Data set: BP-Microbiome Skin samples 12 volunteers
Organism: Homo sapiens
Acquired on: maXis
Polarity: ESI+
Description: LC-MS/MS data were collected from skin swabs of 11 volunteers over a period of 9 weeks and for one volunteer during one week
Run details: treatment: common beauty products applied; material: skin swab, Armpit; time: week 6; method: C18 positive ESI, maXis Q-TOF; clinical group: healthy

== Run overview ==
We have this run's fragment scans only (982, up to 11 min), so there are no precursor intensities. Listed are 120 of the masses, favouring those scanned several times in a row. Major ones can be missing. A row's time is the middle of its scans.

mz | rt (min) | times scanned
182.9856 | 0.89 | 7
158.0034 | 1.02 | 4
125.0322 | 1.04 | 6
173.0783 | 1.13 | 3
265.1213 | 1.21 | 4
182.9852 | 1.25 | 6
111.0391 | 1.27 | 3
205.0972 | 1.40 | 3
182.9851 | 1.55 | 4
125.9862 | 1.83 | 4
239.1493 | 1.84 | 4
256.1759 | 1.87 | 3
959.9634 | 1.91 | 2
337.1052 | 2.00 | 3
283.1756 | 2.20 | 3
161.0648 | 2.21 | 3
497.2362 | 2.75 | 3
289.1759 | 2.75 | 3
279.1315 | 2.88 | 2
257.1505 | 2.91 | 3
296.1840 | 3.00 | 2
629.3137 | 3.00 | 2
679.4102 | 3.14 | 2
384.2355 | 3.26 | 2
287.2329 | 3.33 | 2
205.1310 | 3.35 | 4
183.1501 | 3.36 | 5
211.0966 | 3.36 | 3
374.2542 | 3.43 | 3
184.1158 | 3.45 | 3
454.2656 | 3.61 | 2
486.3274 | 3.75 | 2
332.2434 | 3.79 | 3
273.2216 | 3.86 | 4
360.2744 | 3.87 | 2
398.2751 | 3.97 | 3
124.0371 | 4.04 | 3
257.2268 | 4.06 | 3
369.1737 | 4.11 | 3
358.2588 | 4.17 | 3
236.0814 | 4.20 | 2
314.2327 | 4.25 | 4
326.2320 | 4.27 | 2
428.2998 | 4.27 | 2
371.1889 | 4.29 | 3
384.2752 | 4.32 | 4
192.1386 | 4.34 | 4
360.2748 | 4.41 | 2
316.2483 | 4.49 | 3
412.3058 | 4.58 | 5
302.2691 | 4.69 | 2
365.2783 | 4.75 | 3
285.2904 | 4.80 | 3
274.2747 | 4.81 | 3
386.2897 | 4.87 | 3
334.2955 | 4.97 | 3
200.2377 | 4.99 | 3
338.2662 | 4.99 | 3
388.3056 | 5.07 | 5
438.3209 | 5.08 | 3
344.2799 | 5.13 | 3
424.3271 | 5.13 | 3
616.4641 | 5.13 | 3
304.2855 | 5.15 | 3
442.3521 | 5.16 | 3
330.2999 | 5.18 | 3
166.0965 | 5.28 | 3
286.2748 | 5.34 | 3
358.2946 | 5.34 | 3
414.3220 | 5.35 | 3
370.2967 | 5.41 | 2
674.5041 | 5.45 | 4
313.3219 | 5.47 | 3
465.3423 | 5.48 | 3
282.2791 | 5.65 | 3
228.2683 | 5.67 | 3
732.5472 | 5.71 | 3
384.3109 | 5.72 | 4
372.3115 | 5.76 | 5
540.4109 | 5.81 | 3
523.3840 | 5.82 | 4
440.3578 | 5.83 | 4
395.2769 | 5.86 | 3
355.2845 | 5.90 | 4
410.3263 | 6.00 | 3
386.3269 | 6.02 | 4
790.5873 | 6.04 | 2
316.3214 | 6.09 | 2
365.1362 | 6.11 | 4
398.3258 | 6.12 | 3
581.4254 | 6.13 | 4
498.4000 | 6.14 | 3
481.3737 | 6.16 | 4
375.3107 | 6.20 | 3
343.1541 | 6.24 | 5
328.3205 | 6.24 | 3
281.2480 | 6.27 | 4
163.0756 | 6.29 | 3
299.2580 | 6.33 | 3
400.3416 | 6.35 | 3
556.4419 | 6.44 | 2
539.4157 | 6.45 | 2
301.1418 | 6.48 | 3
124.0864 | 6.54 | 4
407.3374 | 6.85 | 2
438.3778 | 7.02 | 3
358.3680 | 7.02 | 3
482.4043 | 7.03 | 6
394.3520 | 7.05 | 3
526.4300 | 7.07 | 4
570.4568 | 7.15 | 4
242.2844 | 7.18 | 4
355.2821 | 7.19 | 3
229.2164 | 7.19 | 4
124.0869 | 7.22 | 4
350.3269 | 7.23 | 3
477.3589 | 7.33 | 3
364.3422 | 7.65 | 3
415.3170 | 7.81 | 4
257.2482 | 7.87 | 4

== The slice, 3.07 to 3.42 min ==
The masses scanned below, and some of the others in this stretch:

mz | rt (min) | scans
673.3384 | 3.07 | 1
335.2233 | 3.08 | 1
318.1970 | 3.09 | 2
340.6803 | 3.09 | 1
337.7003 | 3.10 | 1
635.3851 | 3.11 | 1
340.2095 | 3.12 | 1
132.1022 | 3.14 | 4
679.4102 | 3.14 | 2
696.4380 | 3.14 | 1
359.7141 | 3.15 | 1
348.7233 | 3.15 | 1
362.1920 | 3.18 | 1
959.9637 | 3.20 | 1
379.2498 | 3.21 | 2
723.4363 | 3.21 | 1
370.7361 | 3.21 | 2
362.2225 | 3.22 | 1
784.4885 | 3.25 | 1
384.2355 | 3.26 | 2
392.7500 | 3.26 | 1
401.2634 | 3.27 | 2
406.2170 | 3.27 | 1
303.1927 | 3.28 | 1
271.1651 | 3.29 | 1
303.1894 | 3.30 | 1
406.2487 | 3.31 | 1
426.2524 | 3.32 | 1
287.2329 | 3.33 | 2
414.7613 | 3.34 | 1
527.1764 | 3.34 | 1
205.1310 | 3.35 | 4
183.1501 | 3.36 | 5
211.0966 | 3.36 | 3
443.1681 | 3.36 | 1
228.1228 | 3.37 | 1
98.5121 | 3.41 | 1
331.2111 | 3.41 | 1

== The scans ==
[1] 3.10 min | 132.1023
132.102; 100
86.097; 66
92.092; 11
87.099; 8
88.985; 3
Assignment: Ion C6H14NO2+, likely [M+H]+ of C6H13NO2; structure open. Class: Carboxylic acids and derivatives.
Possible structures for C6H13NO2 [M+H]+ (probability): Leucine, CC(C)CC(N)C(=O)O (0.34) | none of these (0.66)
Annotated peaks: 132.102 precursor | 86.097 C5H12N+ (loss of CH2O2)

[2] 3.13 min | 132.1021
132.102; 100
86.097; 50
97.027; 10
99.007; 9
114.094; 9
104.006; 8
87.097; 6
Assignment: Ion C6H14NO2+, likely [M+H]+ of C6H13NO2; structure open.
Possible structures for C6H13NO2 [M+H]+ (probability): Isoleucine, CCC(C)C(N)C(=O)O (0.34) | none of these (0.66)
Annotated peaks: 132.102 precursor | 86.097 C5H12N+ (loss of CH2O2)

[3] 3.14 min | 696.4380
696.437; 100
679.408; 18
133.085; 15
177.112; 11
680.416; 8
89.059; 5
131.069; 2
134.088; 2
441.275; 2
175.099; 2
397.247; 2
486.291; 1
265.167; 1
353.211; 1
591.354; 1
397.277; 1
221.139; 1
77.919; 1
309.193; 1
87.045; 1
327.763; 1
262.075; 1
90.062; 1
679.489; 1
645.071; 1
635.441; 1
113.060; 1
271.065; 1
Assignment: [M+NH4]+ of C30H62O16, probably HO-PEG15-OH, OCCOCCOCCOCCOCCOCCOCCOCCOCCOCCOCCOCCOCCOCCOCCO. Class: Organooxygen compounds.
Possible structures for C30H62O16 [M+NH4]+ (probability): HO-PEG15-OH, OCCOCCOCCOCCOCCOCCOCCOCCOCCOCCOCCOCCOCCOCCOCCO (0.73) | none of these (0.27)
Annotated peaks: 696.437 precursor | 679.408 C30H63O16+ (loss of NH3) | 591.354 C26H55O14+ (piece *OCCOCCOCCOCCOCCOCCOCCOCCOCCOCCOCCOCCOCCO) | 397.277 C19H41O8+ | 353.211 C23H29O3+ | 271.065 C8H15O10+ | 262.075 C6H16NO10+ | 221.139 C10H21O5+ (piece *CCOCCOCCOCCOCCO) | 177.112 C8H17O4+ (piece *CCOCCOCCOCCO) | 133.085 C6H13O3+ (piece *CCOCCOCCO) | 131.069 C6H11O3+ | 113.060 C6H9O2+ | 89.059 C4H9O2+ (piece *CCOCCO) | 87.045 C4H7O2+

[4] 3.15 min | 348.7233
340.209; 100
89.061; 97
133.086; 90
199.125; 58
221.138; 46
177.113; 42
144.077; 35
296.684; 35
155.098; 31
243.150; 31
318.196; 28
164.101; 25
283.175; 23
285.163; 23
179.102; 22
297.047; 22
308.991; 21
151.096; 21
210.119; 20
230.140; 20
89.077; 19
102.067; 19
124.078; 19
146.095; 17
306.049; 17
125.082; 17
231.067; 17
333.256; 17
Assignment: Fragments with one fitting formula: 89.061 C4H9O2+. Commonly read as 89.061 (polyethylene glycol unit), though other structures fit.

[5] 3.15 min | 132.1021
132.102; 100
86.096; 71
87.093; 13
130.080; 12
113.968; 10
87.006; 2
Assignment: Ion C6H14NO2+, likely [M+H]+ of C6H13NO2; structure open.
Annotated peaks: 132.102 precursor | 86.096 C5H12N+ (loss of CH2O2)

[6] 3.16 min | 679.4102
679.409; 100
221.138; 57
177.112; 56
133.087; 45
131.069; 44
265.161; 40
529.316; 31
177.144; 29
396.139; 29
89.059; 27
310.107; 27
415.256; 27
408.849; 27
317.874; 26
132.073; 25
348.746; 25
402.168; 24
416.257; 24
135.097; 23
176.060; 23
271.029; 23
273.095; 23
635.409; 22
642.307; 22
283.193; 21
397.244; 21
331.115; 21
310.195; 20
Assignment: Elutes with scan 3, and the two masses fit one molecule, C30H62O16, as [M+NH4]+ there and [M+H]+ here. [M+H]+ of C30H62O16, probably HO-PEG15-OH, OCCOCCOCCOCCOCCOCCOCCOCCOCCOCCOCCOCCOCCOCCOCCO.
Possible structures for C30H62O16 [M+H]+ (probability): HO-PEG15-OH, OCCOCCOCCOCCOCCOCCOCCOCCOCCOCCOCCOCCOCCOCCOCCO (0.83) | none of these (0.17)
Annotated peaks: 679.409 precursor | 415.256 C18H39O10+ (piece *OCCOCCOCCOCCOCCOCCOCCOCCOCCO) | 397.244 C18H37O9+ (piece *CCOCCOCCOCCOCCOCCOCCOCCOCCO) | 331.115 C18H19O6+ | 273.095 C12H17O7+ | 271.029 C7H11O11+ | 265.161 C19H21O+ | 221.138 C10H21O5+ (piece *CCOCCOCCOCCOCCO) | 177.112 C8H17O4+ (piece *CCOCCOCCOCCO) | 131.069 C6H11O3+ | 89.059 C4H9O2+ (piece *CCOCCO)

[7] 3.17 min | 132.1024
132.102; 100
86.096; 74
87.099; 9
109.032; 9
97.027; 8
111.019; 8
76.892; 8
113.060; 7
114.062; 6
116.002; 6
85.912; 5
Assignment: Ion C6H14NO2+, likely [M+H]+ of C6H13NO2; structure open. A better scan would help confirm this.
Possible structures for C6H13NO2 [M+H]+ (probability): Leucine, CC(C)CC(N)C(=O)O (0.11) | Isoleucine, CCC(C)C(N)C(=O)O (0.03) | none of these (0.86)
Annotated peaks: 132.102 precursor | 86.096 C5H12N+ (loss of CH2O2)

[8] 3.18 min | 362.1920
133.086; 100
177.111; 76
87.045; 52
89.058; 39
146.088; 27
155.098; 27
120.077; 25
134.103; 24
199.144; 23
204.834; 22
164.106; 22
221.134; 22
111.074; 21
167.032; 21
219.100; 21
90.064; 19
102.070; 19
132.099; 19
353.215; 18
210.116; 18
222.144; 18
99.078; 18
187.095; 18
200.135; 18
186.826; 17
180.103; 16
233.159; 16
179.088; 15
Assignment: Fragments with one fitting formula: 89.058 C4H9O2+, 87.045 C4H7O2+. Commonly read as 89.058 (polyethylene glycol unit), though other structures fit.

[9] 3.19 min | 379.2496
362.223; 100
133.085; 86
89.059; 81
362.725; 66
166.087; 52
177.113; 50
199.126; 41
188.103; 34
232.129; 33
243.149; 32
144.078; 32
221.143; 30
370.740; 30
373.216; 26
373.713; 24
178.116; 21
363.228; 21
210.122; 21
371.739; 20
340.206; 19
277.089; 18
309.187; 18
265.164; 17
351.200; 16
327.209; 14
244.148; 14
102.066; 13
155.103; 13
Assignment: Losses from the precursor: NH3 to 362.223. Fragments with one fitting formula: 89.059 C4H9O2+. Commonly read as 89.059 (polyethylene glycol unit), though other structures fit.

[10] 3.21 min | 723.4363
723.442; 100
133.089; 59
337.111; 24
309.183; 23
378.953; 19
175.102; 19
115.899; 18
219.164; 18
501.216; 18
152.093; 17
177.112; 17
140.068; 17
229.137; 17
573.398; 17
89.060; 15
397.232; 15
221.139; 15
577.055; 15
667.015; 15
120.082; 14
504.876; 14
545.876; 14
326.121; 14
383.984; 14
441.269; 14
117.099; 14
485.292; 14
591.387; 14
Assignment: Fragments with one fitting formula: 120.082 C8H10N+, 89.060 C4H9O2+. Commonly read as 120.082 (phenylalanine immonium), 89.060 (polyethylene glycol unit), though other structures fit.

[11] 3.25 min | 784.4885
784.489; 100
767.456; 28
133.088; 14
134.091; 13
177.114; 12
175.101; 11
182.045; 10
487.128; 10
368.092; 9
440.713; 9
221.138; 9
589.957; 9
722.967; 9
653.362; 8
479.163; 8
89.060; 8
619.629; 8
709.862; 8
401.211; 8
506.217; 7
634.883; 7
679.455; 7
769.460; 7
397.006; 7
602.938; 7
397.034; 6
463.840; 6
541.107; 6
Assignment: Best ion formula, uncertain: C34H74NO18+. A better scan would help confirm this.

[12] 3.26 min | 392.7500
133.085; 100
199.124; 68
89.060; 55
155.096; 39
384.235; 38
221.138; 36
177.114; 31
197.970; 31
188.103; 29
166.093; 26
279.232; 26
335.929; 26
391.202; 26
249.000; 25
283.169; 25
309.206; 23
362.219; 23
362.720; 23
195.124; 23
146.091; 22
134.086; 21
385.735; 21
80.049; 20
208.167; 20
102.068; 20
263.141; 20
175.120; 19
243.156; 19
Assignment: Fragments with one fitting formula: 89.060 C4H9O2+, 80.049 C5H6N+. Commonly read as 89.060 (polyethylene glycol unit), though other structures fit.

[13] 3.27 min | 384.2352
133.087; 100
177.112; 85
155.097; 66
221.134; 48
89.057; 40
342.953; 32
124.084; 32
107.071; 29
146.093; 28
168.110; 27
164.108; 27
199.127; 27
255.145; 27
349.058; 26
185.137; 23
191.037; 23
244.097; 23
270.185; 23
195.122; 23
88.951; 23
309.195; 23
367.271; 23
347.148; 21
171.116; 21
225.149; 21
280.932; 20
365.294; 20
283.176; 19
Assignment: Best ion formula, uncertain: C18H35NNaO6+. This ion alone may not settle the call.

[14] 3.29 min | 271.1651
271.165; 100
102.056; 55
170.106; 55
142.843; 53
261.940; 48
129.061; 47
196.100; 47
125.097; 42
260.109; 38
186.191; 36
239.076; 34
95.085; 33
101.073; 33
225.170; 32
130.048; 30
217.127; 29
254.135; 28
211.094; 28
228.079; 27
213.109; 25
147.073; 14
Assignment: The ion is C13H23N2O4+. A better scan would help confirm this. Some main peaks are unassigned, so the spectrum may be mixed.

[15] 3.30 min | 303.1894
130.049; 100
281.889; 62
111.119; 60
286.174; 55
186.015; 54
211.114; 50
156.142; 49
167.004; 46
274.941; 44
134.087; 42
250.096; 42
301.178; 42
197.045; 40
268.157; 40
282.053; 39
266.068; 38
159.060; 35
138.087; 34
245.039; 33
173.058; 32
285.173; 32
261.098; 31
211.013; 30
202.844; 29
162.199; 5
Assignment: Best ion formula, uncertain: C14H27N2O5+. A better scan would help confirm this. Some main peaks are unassigned, so the spectrum may be mixed.

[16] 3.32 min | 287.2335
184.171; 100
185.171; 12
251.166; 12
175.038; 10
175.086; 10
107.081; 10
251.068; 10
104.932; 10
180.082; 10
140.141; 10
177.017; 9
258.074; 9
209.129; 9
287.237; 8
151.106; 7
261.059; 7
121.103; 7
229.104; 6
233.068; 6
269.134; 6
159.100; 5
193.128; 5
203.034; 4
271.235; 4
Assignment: The ion is C15H31N2O3+. A better scan would help confirm this.
Possible structures for C15H30N2O3 [M+H]+ (probability): carboxymethyl-dimethyl-[3-(octanoylamino)propyl]azanium, CCCCCCCC(=O)NCCC[N+](C)(C)CC(=O)[O-] (0.19) | none of these (0.81)
Annotated peaks: 184.171 C11H22NO+ | 151.106 C5H15N2O3+ | 107.081 C3H11N2O2+

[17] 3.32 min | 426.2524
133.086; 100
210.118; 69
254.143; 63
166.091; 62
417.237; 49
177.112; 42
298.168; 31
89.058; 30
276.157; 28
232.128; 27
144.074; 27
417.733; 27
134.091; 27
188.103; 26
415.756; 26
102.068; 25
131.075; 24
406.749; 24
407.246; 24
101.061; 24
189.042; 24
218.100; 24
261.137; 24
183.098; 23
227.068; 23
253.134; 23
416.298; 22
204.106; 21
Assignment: Fragments with one fitting formula: 101.061 C5H9O2+, 89.058 C4H9O2+. Commonly read as 89.058 (polyethylene glycol unit), though other structures fit.

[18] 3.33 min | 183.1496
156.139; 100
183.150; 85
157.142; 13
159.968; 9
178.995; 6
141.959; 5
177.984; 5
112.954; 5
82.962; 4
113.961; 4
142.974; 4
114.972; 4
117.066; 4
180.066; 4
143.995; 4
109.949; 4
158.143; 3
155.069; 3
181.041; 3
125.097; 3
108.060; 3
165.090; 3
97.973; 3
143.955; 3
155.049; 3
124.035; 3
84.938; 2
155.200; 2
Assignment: Ion C10H19N2O+, likely [M+H]+ of C10H18N2O; structure open. A better scan would help confirm this.
Annotated peaks: 183.150 precursor | 156.139 C9H18NO+ (loss of HCN)

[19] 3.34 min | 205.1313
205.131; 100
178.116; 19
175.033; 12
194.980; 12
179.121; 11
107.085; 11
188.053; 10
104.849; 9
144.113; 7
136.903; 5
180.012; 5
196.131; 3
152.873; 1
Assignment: Appears at about the same time as scan 18, and together they fit one molecule, C10H18N2O, as [M+H]+ there and [M+Na]+ here. The ion is then C10H18N2NaO+.

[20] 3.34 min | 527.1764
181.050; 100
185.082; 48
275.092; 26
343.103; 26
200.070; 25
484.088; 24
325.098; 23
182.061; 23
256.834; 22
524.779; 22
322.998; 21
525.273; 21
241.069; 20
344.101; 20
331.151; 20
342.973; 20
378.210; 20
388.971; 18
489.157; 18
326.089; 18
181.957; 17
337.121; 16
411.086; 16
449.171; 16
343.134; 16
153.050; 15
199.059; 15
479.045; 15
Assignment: Best ion formula, uncertain: C24H31O13+. Some main peaks are unassigned, so the spectrum may be mixed.

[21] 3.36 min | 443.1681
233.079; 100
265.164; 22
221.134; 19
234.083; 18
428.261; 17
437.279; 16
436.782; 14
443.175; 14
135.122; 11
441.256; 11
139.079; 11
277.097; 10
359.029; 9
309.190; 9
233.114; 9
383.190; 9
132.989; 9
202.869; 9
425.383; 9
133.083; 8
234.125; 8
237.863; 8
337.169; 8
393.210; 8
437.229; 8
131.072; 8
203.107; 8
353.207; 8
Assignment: Best ion formula, uncertain: C22H28NaO8+.

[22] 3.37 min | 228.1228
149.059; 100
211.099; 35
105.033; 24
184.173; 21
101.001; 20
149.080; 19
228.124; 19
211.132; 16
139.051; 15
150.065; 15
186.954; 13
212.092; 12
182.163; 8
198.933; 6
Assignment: Best ion formula, uncertain: C11H18NO4+.
Possible structures for C11H14O4 [M+NH4]+ (probability): 2-(2-Hydroxyethoxy)ethyl benzoate, O=C(OCCOCCO)c1ccccc1 (0.26) | none of these (0.74)
Annotated peaks: 228.124 precursor | 212.092 C10H14NO4+ (loss of CH4) | 149.080 C6H13O4+ (loss of C5H5N) | 149.059 C9H9O2+ | 105.033 C7H5O+

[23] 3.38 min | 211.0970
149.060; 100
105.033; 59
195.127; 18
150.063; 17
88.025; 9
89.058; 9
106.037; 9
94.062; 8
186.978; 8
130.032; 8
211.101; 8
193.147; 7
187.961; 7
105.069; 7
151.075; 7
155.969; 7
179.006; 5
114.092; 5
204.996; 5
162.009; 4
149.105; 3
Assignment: [M+H]+ of C11H14O4, probably 2-(2-Hydroxyethoxy)ethyl benzoate, O=C(OCCOCCO)c1ccccc1. A better scan would help confirm this.
Possible structures for C11H14O4 [M+H]+ (probability): 2-(2-Hydroxyethoxy)ethyl benzoate, O=C(OCCOCCO)c1ccccc1 (0.77) | none of these (0.23)
Annotated peaks: 151.075 C9H11O2+ (piece *CCOC(=O)c1ccccc1) | 149.060 C9H9O2+ (piece *CCOC(=O)c1ccccc1) | 105.069 C8H9+ | 105.033 C7H5O+ benzoyl

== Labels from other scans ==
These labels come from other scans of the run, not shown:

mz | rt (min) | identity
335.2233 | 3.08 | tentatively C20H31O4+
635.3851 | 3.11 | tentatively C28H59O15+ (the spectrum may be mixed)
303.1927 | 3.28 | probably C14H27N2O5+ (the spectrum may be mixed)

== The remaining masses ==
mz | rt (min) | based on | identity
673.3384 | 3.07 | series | likely an ethoxylated polymer, in a series 44.026 Da apart in neutral mass
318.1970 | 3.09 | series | likely an ethoxylated polymer, in a series 44.026 Da apart in neutral mass
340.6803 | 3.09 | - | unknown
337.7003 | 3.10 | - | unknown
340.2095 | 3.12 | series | likely an ethoxylated polymer, in a series 44.026 Da apart in neutral mass
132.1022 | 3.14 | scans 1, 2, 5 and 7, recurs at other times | probably C6H13NO2 [M+H]+ (perhaps background, or a peak's tail)
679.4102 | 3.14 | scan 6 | likely HO-PEG15-OH, C30H62O16 [M+H]+, usually a lab contaminant
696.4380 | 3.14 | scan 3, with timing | probably [M+NH4]+ of the molecule that gives 679.4102 (likely HO-PEG15-OH), usually a lab contaminant
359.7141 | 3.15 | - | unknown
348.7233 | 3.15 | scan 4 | unknown
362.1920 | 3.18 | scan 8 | unknown
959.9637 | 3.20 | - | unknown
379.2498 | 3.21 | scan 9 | unknown
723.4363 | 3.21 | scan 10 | unknown
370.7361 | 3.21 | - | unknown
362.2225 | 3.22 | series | likely an ethoxylated polymer, in a series 44.026 Da apart in neutral mass
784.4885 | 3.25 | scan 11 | tentatively C34H74NO18+
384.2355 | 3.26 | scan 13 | tentatively C18H35NNaO6+, in a PEG-type series, so probably a contaminant
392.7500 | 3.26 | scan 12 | unknown
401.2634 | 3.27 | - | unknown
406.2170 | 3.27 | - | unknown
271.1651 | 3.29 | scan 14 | probably C13H23N2O4+ (the spectrum may be mixed)
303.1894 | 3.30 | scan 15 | tentatively C14H27N2O5+ (the spectrum may be mixed)
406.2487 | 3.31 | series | likely an ethoxylated polymer, in a series 44.026 Da apart in neutral mass
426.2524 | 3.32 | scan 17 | unknown
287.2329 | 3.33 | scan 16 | probably C15H31N2O3+
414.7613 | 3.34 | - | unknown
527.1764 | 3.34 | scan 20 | tentatively C24H31O13+ (the spectrum may be mixed)
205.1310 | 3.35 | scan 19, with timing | probably [M+Na]+ of the molecule that gives 183.1501 (C10H18N2O)
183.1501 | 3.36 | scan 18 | probably C10H18N2O [M+H]+
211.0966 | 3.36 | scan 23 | likely 2-(2-Hydroxyethoxy)ethyl benzoate, C11H14O4 [M+H]+, usually a lab contaminant
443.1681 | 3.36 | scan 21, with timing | probably [2M+Na]+ of the molecule that gives 211.0966 (likely 2-(2-Hydroxyethoxy)ethyl benzoate), usually a lab contaminant
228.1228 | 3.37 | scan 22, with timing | probably [M+NH4]+ of the molecule that gives 211.0966 (likely 2-(2-Hydroxyethoxy)ethyl benzoate), usually a lab contaminant
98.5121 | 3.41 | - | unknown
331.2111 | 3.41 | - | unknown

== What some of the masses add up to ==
- At 3.14 min, 2 masses probably come from one molecule, likely HO-PEG15-OH (C30H62O16), usually a lab contaminant: 679.4102 [M+H]+ and 696.4380 [M+NH4]+.
- At 3.36 min, 2 masses probably come from one molecule, C10H18N2O: 183.1501 [M+H]+ and 205.1310 [M+Na]+.
- At 3.36 min, 3 masses probably come from one molecule, likely 2-(2-Hydroxyethoxy)ethyl benzoate (C11H14O4), usually a lab contaminant: 211.0966 [M+H]+, 228.1228 [M+NH4]+ and 443.1681 [2M+Na]+.